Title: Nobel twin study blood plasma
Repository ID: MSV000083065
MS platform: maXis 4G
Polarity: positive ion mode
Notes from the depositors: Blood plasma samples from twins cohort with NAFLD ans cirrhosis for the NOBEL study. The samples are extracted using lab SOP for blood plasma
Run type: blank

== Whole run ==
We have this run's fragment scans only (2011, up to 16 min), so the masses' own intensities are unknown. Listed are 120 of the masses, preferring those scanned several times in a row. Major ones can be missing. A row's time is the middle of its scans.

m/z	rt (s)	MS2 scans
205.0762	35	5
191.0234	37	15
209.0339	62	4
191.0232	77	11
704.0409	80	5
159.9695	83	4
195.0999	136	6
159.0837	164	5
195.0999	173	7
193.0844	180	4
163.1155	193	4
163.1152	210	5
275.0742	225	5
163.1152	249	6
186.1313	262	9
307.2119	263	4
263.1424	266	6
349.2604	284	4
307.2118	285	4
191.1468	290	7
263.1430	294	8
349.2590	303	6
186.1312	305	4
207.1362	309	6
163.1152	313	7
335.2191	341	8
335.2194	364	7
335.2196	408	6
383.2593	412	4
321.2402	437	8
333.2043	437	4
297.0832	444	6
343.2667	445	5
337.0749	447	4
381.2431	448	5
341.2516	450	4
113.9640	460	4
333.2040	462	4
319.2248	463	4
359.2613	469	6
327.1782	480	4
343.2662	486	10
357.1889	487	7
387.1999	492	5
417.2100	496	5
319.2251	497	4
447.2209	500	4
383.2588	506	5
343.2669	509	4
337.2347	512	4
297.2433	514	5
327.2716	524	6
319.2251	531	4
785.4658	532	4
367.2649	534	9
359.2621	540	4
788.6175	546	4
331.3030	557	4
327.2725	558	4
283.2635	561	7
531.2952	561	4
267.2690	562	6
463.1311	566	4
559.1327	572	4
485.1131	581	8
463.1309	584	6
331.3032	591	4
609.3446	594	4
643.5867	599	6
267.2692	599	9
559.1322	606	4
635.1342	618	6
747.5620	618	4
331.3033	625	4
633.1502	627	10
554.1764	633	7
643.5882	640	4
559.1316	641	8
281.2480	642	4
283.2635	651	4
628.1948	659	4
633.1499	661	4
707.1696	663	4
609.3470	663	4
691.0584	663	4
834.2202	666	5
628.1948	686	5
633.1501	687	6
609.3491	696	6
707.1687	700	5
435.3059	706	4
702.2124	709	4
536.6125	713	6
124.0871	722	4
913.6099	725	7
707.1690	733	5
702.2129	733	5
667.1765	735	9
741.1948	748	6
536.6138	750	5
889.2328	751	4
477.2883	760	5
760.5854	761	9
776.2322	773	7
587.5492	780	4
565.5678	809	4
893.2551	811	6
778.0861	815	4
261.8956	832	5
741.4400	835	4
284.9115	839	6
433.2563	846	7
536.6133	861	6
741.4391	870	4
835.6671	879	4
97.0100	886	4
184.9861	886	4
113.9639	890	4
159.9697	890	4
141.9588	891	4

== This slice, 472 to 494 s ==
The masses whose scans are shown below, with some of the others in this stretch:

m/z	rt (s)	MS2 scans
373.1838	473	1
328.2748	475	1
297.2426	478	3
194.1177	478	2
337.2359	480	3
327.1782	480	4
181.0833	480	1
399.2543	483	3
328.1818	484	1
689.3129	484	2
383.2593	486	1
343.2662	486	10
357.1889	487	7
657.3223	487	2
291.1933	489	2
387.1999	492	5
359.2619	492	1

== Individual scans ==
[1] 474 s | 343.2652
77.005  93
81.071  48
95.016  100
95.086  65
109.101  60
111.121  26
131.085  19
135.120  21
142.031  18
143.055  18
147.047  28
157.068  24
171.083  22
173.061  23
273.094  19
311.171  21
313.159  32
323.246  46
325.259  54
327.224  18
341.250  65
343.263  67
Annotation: Fragments with one fitting formula: 131.085 C10H11+, 109.101 C8H13+, 95.086 C7H11+. Candidate ion formulas, none certain: C20H39O2S+, score 0.14.

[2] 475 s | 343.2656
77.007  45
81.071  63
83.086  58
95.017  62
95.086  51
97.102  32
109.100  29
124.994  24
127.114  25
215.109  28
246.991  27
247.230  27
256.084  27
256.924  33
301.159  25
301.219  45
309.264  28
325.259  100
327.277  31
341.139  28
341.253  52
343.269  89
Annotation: Mass differences fit C3H6 to 301.219. Fragments with one fitting formula: 97.102 C7H13+, 95.086 C7H11+, 83.086 C6H11+.

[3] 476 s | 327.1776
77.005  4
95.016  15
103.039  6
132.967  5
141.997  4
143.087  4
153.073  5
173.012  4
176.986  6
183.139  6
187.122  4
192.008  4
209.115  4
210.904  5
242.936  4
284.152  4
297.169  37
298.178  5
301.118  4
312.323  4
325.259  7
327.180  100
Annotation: Fragments with one fitting formula: 103.039 C4H7O3+.

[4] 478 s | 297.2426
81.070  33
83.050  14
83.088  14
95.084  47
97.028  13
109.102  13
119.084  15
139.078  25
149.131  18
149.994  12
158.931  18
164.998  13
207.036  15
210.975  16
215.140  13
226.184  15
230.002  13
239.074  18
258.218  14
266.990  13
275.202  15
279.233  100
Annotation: The ion is C18H33O3+.

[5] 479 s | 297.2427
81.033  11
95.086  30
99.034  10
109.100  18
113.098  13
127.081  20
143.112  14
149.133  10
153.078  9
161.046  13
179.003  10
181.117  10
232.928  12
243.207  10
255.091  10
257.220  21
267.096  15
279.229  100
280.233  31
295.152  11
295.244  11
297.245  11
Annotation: The ion is C18H33O3+.

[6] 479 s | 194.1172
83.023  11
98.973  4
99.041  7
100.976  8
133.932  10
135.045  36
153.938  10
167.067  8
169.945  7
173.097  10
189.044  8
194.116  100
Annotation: Mass differences fit C3H9N to 135.045.

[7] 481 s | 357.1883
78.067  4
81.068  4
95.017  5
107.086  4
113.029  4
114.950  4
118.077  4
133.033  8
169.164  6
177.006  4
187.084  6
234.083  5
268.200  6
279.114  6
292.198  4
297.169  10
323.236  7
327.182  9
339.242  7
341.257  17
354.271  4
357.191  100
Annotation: Fragments with one fitting formula: 107.086 C8H11+.

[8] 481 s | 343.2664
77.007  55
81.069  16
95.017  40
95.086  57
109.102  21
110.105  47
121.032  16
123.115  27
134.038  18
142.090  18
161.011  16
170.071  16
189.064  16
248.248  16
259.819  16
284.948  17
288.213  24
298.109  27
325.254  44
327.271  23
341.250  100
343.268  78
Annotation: Fragments with one fitting formula: 95.086 C7H11+, 81.069 C6H9+.

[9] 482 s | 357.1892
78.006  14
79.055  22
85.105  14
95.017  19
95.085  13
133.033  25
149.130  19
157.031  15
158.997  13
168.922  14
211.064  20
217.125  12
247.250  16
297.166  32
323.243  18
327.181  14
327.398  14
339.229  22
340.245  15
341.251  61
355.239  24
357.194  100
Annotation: Fragments with one fitting formula: 79.055 C6H7+.

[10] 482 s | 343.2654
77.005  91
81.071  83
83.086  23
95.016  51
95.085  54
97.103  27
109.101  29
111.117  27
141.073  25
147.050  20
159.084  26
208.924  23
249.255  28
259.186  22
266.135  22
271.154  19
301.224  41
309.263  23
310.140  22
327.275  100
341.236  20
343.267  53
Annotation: Fragments with one fitting formula: 111.117 C8H15+, 109.101 C8H13+, 95.085 C7H11+, 83.086 C6H11+.

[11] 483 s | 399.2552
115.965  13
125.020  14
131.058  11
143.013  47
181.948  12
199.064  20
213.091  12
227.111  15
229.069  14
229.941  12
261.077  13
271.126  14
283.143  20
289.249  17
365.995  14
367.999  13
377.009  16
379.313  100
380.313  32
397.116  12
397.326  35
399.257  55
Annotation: No confident match or formula.

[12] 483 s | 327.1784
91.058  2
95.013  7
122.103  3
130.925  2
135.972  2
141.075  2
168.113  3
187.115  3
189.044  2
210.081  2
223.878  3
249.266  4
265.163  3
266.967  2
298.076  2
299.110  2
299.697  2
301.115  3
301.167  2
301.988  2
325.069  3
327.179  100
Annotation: Fragments with one fitting formula: 168.113 C8H14N3O+, 95.013 C5H3O2+.

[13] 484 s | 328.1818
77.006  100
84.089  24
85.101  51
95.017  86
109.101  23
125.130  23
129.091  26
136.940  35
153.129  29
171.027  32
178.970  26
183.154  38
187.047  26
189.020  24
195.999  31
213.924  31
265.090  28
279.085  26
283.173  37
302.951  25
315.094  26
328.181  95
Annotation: Fragments with one fitting formula: 109.101 C8H13+, 85.101 C6H13+.

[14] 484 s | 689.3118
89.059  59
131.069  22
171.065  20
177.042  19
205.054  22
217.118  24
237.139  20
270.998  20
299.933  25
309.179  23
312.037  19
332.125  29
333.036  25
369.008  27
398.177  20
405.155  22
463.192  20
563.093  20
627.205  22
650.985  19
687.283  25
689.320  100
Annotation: Fragments with one fitting formula: 89.059 C4H9O2+. Possible markers: 89.059 (polyethylene glycol unit).

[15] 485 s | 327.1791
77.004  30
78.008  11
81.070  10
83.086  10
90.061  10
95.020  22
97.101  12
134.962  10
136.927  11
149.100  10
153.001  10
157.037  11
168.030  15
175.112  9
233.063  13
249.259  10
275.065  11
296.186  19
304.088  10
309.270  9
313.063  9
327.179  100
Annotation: Fragments with one fitting formula: 97.101 C7H13+, 83.086 C6H11+, 81.070 C6H9+.

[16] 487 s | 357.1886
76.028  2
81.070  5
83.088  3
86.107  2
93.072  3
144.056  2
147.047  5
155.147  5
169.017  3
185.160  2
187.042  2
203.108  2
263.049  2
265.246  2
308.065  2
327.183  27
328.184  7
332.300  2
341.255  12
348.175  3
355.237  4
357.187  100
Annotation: Fragments with one fitting formula: 144.056 C8H6N3+, 81.070 C6H9+.

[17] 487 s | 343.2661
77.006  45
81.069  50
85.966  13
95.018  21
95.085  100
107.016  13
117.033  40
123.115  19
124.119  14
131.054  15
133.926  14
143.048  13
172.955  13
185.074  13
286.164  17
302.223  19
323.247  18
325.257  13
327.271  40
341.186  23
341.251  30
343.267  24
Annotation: Mass differences fit H2O to 325.257. Fragments with one fitting formula: 95.085 C7H11+, 81.069 C6H9+.

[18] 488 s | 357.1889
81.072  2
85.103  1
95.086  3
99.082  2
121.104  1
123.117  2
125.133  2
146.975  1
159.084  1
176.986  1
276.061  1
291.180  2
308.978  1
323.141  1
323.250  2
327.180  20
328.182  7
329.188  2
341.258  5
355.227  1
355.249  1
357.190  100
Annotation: Fragments with one fitting formula: 125.133 C9H17+, 123.117 C9H15+, 95.086 C7H11+.

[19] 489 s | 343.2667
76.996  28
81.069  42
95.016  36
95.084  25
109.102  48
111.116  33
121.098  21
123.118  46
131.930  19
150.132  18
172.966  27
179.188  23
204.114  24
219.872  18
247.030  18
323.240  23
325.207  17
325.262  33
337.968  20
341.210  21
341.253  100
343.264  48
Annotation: Fragments with one fitting formula: 109.102 C8H13+, 81.069 C6H9+.

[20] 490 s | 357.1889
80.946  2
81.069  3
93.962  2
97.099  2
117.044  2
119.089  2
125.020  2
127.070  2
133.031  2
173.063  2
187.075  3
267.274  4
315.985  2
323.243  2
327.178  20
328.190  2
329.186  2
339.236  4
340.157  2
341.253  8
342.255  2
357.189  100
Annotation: Mass differences fit CH2O to 327.178. Fragments with one fitting formula: 117.044 C7H5N2+.

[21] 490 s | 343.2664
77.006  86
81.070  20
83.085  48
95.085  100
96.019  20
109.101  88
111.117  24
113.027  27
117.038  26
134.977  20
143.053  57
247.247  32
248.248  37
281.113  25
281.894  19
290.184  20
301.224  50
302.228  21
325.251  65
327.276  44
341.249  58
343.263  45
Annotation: Ion formula probably C20H39O2S+.

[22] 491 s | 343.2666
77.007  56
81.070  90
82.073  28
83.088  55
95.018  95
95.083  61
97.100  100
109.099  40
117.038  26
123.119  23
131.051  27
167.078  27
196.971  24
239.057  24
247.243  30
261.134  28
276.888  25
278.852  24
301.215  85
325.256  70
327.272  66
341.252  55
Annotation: Mass differences fit H2O to 325.256. Fragments with one fitting formula: 97.100 C7H13+, 81.070 C6H9+.

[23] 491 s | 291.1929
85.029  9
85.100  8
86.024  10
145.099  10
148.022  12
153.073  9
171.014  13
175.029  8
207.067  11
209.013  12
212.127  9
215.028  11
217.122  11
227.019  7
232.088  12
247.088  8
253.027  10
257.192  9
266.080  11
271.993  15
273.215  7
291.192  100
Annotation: Ion formula probably C16H28NaO3+. Another ion of the same compound would help confirm this. Much of the strong signal is not assigned to this ion.

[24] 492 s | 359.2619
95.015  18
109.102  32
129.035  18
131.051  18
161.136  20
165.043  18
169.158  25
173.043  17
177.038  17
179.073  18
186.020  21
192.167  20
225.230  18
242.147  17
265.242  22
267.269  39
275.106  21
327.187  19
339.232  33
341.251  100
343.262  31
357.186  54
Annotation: Mass differences fit H2O to 341.251.

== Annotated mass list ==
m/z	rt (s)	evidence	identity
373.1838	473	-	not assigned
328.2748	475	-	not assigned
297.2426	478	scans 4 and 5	probably C18H33O3+
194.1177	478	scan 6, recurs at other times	not assigned (perhaps background, or a peak's tail)
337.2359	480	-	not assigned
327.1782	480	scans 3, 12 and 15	not assigned
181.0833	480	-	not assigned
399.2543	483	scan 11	not assigned
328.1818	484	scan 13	not assigned
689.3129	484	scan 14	not assigned
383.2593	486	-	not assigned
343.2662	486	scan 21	tentatively C20H39O2S+
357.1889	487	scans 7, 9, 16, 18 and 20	not assigned
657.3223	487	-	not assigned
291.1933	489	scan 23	tentatively C16H28NaO3+ (the spectrum may be mixed)
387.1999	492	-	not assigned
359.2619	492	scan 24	not assigned